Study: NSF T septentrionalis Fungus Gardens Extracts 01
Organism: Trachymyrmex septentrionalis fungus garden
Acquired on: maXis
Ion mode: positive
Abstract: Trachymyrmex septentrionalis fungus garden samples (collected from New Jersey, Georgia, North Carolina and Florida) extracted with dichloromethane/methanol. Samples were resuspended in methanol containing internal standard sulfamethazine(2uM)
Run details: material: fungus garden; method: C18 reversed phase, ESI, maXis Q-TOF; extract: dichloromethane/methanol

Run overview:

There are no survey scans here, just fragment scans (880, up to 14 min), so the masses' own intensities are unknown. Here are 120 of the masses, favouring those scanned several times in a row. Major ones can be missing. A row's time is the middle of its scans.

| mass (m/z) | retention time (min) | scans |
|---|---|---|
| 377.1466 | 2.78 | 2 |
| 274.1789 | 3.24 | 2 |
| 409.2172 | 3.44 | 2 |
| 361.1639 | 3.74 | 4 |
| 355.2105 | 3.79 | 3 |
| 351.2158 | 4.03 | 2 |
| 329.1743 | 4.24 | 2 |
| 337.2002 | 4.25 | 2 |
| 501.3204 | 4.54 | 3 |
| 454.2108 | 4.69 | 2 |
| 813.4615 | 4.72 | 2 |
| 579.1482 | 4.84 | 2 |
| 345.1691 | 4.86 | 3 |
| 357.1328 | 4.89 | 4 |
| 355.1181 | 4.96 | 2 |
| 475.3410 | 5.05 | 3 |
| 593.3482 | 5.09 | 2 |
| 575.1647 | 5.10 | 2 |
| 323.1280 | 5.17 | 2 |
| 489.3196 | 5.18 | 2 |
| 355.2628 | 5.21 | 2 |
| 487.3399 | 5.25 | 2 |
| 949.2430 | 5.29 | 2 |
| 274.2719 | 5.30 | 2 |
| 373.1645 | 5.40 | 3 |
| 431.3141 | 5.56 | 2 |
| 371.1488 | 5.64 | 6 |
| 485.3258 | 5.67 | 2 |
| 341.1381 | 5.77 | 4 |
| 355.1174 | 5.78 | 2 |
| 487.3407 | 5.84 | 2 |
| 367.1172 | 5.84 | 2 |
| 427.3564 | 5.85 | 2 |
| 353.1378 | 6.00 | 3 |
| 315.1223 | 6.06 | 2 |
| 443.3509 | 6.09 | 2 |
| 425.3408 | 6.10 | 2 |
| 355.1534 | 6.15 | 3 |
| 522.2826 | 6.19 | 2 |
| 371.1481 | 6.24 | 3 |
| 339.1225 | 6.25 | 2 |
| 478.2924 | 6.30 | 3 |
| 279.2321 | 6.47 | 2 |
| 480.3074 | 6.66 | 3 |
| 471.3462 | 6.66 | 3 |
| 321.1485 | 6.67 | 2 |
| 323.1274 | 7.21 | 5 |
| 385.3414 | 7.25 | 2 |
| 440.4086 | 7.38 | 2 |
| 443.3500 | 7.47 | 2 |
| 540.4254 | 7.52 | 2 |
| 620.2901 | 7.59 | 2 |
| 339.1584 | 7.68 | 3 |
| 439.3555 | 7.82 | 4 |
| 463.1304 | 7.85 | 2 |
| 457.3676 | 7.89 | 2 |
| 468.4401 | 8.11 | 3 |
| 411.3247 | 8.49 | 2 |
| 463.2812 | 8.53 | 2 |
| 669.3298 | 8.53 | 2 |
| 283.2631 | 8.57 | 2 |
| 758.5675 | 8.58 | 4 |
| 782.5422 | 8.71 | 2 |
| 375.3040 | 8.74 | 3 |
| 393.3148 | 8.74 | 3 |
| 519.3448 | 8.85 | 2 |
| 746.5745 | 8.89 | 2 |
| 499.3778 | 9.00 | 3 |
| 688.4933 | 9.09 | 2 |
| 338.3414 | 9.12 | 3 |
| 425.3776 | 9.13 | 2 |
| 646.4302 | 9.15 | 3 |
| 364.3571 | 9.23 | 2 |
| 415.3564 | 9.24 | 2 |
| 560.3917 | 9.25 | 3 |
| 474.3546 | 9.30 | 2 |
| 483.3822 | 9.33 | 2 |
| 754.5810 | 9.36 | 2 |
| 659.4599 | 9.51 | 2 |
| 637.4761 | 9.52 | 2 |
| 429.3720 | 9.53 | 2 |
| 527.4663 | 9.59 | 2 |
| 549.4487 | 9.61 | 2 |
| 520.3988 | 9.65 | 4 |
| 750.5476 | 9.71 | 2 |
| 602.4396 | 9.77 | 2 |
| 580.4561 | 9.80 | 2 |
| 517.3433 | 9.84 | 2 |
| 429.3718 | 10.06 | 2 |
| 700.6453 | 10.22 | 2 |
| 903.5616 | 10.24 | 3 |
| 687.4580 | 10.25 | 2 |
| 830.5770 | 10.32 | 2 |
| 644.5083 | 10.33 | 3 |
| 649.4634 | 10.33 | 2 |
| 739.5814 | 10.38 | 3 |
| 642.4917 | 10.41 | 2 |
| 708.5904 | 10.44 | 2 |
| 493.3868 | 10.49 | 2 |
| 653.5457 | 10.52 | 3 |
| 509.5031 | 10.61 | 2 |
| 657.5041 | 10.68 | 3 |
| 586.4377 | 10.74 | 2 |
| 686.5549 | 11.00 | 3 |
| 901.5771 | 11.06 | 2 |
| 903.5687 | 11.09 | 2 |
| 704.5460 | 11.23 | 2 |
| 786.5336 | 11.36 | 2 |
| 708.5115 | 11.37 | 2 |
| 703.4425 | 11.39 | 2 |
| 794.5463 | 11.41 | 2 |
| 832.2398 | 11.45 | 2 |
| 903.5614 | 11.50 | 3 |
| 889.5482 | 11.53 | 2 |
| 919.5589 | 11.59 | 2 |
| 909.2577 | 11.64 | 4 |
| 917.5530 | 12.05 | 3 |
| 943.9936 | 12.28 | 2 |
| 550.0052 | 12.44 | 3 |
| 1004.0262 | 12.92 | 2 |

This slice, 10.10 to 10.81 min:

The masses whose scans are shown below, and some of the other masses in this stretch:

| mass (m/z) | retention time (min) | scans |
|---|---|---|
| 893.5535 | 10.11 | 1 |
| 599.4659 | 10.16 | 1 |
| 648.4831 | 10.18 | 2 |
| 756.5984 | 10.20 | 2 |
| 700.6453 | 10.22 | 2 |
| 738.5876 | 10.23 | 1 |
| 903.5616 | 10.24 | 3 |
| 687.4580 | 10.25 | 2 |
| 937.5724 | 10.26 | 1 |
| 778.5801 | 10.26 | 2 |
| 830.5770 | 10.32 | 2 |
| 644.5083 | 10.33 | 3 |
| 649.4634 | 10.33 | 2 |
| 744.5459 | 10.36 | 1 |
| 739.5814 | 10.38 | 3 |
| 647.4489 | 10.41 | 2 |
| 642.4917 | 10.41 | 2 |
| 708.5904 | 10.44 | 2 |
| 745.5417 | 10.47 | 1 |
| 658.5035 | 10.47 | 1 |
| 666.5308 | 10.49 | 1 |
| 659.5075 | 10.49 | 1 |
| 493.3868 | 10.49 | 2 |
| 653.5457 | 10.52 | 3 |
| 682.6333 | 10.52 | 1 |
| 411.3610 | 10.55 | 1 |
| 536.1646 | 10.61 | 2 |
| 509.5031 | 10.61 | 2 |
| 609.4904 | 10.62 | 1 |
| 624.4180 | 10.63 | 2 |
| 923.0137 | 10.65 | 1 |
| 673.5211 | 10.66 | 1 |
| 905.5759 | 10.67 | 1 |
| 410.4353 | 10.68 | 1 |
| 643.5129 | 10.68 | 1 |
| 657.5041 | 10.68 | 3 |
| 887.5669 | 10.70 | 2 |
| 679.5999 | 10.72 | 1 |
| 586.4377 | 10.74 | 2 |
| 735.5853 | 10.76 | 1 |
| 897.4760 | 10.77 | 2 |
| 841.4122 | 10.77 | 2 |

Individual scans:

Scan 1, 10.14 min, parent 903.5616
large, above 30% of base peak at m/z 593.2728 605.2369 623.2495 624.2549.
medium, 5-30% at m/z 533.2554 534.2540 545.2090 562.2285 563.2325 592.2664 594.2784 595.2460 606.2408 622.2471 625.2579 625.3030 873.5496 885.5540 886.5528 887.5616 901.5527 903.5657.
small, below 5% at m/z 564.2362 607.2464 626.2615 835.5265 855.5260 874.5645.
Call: Tentative composition C55H75N4O7+. This spectrum alone may not be enough to confirm it. (p = 0.54).
Peaks: 903.5657 precursor; 885.5540 C55H73N4O6+ (loss of H2O); 873.5496 C54H73N4O6+ (loss of CH2O); 625.3030 C36H41N4O6+; 623.2495 C35H35N4O7+; 605.2369 C35H33N4O6+; 595.2460 C35H35N2O7+; 593.2728 C35H37N4O5+; 592.2664 C37H38NO6+; 564.2362 C35H34NO6+; 545.2090 C34H29N2O5+

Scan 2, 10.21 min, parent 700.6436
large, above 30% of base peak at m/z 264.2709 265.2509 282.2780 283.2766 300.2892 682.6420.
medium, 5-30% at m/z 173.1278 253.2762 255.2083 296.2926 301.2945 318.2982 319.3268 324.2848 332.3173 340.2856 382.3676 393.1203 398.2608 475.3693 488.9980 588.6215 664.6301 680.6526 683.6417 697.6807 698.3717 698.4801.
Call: Ion formula C42H86NO6+; adduct and structure open.

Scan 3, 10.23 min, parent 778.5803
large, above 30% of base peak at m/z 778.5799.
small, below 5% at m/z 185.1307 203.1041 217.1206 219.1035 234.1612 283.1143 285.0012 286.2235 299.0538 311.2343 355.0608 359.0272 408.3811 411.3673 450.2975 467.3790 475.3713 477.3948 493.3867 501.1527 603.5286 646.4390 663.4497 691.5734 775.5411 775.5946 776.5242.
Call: Ion formula C43H81NNaO9+; adduct and structure open. Another ion of the same compound would help confirm this.

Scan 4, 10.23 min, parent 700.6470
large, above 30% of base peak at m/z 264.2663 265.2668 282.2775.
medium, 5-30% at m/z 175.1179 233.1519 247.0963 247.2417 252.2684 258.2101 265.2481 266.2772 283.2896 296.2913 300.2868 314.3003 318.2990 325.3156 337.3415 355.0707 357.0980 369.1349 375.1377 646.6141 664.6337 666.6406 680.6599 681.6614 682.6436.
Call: Ion formula C42H86NO6+; adduct and structure open. This scan alone may not settle the call.

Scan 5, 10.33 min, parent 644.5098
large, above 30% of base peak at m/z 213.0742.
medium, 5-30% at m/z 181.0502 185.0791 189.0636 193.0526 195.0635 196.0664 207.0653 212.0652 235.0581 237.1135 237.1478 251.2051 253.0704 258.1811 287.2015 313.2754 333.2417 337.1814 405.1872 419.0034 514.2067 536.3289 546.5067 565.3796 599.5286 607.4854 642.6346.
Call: Tentative composition C36H70NO8+. This scan alone may not settle the call.

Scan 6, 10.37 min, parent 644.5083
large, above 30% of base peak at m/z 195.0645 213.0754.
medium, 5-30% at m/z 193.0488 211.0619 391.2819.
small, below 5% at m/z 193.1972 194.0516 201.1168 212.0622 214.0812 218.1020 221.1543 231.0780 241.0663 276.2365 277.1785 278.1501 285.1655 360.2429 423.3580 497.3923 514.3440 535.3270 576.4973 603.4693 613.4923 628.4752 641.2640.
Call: Tentative composition C36H70NO8+. This scan alone may not settle the call. (p = 0.69).
Peaks: 628.4752 C35H66NO8+ (loss of CH4); 218.1020 C9H16NO5+; 213.0754 C10H13O5+; 195.0645 C10H11O4+; 193.0488 C10H9O4+

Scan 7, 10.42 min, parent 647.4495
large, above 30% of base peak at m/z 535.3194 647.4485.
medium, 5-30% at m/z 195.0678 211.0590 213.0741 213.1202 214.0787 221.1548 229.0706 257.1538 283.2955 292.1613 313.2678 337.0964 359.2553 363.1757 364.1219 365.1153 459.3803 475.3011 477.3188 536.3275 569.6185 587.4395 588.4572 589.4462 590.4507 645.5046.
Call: Tentative composition C36H64NaO8+. This scan alone may not settle the call.

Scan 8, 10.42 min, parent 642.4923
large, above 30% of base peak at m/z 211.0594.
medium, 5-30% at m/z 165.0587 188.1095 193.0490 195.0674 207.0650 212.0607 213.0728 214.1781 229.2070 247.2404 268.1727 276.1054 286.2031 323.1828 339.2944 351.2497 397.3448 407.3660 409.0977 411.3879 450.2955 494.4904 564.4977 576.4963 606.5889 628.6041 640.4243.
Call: C36H68NO8+; most likely C36H64O8 as [M+NH4]+. No structure assigned. Another ion of the same compound would help confirm this. (p = 0.75).
Peaks: 564.4977 C35H66NO4+ (loss of CH2O4); 494.4904 C32H64NO2+; 211.0594 C10H11O5+; 207.0650 C11H11O4+; 193.0490 C10H9O4+

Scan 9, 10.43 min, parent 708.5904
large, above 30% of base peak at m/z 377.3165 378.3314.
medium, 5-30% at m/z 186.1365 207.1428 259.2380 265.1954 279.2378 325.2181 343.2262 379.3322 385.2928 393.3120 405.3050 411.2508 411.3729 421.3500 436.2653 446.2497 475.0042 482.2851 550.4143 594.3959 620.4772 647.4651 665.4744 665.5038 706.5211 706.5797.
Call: Tentative composition C46H78NO4+. This scan alone may not settle the call. Much of the strong signal is not assigned to this ion.

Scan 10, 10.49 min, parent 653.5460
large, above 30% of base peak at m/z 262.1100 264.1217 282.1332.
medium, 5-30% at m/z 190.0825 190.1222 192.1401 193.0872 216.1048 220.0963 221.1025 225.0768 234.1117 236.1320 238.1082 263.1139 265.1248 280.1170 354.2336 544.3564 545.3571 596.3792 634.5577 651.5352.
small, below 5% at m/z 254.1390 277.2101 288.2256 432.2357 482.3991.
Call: Tentative composition C38H73N2O6+. Another ion of the same compound would help confirm this. (p = 0.52).
Peaks: 282.1332 C14H20NO5+; 280.1170 C14H18NO5+; 264.1217 C14H18NO4+; 254.1390 C13H20NO4+; 238.1082 C12H16NO4+; 234.1117 C13H16NO3+; 220.0963 C12H14NO3+; 190.1222 C12H16NO+

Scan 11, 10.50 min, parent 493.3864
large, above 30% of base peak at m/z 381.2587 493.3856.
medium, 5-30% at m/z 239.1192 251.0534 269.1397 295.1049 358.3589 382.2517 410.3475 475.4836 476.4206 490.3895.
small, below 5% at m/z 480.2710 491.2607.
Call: Tentative composition C28H54NaO5+. This scan alone may not settle the call.

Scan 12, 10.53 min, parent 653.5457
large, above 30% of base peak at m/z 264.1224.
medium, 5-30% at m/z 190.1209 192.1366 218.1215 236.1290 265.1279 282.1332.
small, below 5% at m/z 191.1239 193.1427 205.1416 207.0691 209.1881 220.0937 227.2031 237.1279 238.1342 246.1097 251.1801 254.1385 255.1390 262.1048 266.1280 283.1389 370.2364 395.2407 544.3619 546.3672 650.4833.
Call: Tentative composition C38H73N2O6+. Another ion of the same compound would help confirm this. (p = 0.75).
Peaks: 282.1332 C14H20NO5+; 264.1224 C14H18NO4+; 236.1290 C13H18NO3+

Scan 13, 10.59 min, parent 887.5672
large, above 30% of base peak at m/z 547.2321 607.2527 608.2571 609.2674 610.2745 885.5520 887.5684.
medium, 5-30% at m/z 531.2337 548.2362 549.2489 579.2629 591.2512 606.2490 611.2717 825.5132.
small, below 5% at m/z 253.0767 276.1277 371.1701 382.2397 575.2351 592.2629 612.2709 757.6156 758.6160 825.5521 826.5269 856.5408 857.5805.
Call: Tentative composition C55H75N4O6+. This scan alone may not settle the call. (p = 0.69).
Peaks: 887.5684 precursor; 609.2674 C35H37N4O6+; 607.2527 C35H35N4O6+; 606.2490 C35H34N4O6+•; 591.2512 C36H35N2O6+; 579.2629 C36H37NO6+•; 549.2489 C33H33N4O4+; 547.2321 C33H31N4O4+; 531.2337 C30H33N3O6+•
Ranked candidates for C55H74N4O6 [M+H]+: Bacteriochlorophyll B, CC=C1c2cc3[nH]c4c(c3C)C(=O)C(C(=O)OC)c4c3nc(cc4[nH]c(cc(n2)C1C)c(C(C)=O)c4C)C(C)C3CCC(=O)OCC=C(C)CCCC(C)CCCC(C)CCCC(C)C: 0.13; C=Cc1c(C)c2cc3nc(c4c5[nH]c(cc6nc(cc1[nH]2)C(CO)=C6CC)c(C)c5C(O)=C4C(=O)OC)C(CCC(=O)OCC=C(C)CCCC(C)CCCC(C)CCCC(C)C)C3C: 0.03; none of these: 0.84

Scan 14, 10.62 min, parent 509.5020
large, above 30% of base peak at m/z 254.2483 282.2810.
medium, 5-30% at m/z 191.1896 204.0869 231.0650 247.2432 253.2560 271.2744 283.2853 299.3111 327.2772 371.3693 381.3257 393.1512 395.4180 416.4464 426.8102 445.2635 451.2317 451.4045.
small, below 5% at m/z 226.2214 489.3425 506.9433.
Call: Ion formula C32H65N2O2+; adduct and structure open. This scan alone may not settle the call.

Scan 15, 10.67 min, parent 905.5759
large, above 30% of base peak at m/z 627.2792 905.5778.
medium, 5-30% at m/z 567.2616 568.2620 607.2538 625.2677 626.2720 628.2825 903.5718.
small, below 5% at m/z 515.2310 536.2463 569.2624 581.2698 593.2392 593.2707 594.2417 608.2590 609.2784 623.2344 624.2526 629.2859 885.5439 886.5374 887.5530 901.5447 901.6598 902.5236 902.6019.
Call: Tentative composition C55H77N4O7+. (p = 0.54).
Peaks: 627.2792 C35H39N4O7+; 626.2720 C35H38N4O7+•; 625.2677 C35H37N4O7+; 607.2538 C35H35N4O6+; 593.2392 C34H33N4O6+; 567.2616 C33H35N4O5+; 515.2310 C34H31N2O3+
Ranked candidates for C55H76N4O7 [M+H]+: CCC1c2cc3[nH]c4c(c3C)C(=O)C(O)(C(=O)OC)c4c3nc(cc4[nH]c(cc(n2)C1C)c(C(C)=O)c4C)C(C)C3CCC(=O)OCC=C(C)CCCC(C)CCCC(C)CCCC(C)C: 0.13; C=Cc1c2[nH]c(c1C)C=C1NC(C3=c4[nH]c(c(C)c4C(=O)C3C(=O)OC)=Cc3[nH]c(c(=CO)c3CC)=C2O)C(CCC(=O)OCC=C(C)CCCC(C)CCCC(C)CCCC(C)C)C1C: 0.09; none of these: 0.78

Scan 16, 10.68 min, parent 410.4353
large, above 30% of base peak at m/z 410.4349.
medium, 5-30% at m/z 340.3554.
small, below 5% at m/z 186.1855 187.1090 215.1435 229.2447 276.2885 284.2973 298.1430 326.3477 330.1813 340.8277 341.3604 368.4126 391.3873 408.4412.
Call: [M+H]+ of C27H55NO: N-pentyldocosanamide, CCCCCCCCCCCCCCCCCCCCCC(=O)NCCCCC, or an isomer much like it. (p = 0.91).
Peaks: 410.4349 precursor; 340.3554 C22H46NO+ (loss of C5H10); 186.1855 C11H24NO+
Ranked candidates for C27H55NO [M+H]+: N-pentyldocosanamide, CCCCCCCCCCCCCCCCCCCCCC(=O)NCCCCC: 0.11; N-nonyloctadecanamide, CCCCCCCCCCCCCCCCCC(=O)NCCCCCCCCC: 0.08; N-pentan-3-yldocosanamide, CCCCCCCCCCCCCCCCCCCCCC(=O)NC(CC)CC: 0.07; none of these: 0.74

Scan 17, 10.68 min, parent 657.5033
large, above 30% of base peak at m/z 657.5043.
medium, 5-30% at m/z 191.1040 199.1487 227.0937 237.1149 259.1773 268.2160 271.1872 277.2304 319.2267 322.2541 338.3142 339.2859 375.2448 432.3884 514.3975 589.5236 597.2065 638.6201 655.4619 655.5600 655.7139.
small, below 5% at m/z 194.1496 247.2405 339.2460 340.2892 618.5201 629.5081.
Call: Tentative composition C39H70NaO6+. This scan alone may not settle the call.

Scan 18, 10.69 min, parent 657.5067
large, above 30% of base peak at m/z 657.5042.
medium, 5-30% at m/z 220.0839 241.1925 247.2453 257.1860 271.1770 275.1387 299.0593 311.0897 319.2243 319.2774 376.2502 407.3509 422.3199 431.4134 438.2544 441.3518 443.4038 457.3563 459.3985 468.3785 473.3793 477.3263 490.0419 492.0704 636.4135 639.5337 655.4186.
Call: Tentative composition C39H70NaO6+. This scan alone may not settle the call.

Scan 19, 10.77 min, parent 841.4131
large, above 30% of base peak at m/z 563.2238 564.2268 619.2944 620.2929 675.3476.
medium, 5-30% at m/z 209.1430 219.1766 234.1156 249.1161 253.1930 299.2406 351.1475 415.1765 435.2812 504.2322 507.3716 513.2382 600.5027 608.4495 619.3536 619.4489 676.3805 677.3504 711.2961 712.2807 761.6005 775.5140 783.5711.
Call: Tentative composition C49H61O12+. This scan alone may not settle the call.

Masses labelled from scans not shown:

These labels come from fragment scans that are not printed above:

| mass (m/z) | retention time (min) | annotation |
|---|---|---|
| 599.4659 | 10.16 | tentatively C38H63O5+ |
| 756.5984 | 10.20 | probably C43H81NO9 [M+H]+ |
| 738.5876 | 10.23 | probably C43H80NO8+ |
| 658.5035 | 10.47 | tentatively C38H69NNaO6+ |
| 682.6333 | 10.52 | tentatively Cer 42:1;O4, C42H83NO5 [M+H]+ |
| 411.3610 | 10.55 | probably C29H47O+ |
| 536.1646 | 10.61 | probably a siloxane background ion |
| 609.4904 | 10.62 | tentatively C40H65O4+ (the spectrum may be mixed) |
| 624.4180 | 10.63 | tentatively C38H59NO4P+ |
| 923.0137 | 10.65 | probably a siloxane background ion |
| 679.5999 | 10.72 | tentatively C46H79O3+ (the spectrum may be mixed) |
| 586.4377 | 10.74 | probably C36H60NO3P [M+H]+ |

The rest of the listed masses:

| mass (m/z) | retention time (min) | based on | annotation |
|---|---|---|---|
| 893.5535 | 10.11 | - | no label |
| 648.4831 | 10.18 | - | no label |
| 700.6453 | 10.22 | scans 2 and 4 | probably C42H86NO6+ |
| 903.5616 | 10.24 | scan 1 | tentatively C55H75N4O7+ |
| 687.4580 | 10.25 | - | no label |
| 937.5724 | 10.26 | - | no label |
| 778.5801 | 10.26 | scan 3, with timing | probably [M+Na]+ of the molecule that gives 756.5984 (C43H81NO9) |
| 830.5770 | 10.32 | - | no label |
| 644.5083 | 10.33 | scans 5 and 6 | tentatively C36H70NO8+ |
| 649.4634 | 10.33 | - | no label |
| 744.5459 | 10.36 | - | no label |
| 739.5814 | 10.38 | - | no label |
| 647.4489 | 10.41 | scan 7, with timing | probably [M+Na]+ of the molecule that gives 642.4917 (C36H64O8) |
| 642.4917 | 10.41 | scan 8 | probably C36H64O8 [M+NH4]+ |
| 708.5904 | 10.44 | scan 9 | tentatively C46H78NO4+ (the spectrum may be mixed) |
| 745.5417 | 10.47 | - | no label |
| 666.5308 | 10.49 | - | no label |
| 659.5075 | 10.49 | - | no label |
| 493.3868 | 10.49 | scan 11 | tentatively C28H54NaO5+ |
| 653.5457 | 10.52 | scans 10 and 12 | tentatively C38H73N2O6+ |
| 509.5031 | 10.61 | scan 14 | probably C32H65N2O2+ |
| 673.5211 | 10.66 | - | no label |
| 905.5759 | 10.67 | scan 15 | tentatively C55H77N4O7+ |
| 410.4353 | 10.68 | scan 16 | N-pentyldocosanamide or an isomer, C27H55NO [M+H]+ |
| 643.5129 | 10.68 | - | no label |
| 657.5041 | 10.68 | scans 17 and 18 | tentatively C39H70NaO6+ |
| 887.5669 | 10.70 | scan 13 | tentatively C55H75N4O6+ |
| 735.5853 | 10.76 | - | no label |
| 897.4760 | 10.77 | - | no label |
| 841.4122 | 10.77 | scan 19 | tentatively C49H61O12+ |

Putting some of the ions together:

- At 10.20 min, 2 masses probably come from one molecule, C43H81NO9: 756.5984 [M+H]+ and 778.5801 [M+Na]+.
- At 10.41 min, 2 masses probably come from one molecule, C36H64O8: 642.4917 [M+NH4]+ and 647.4489 [M+Na]+.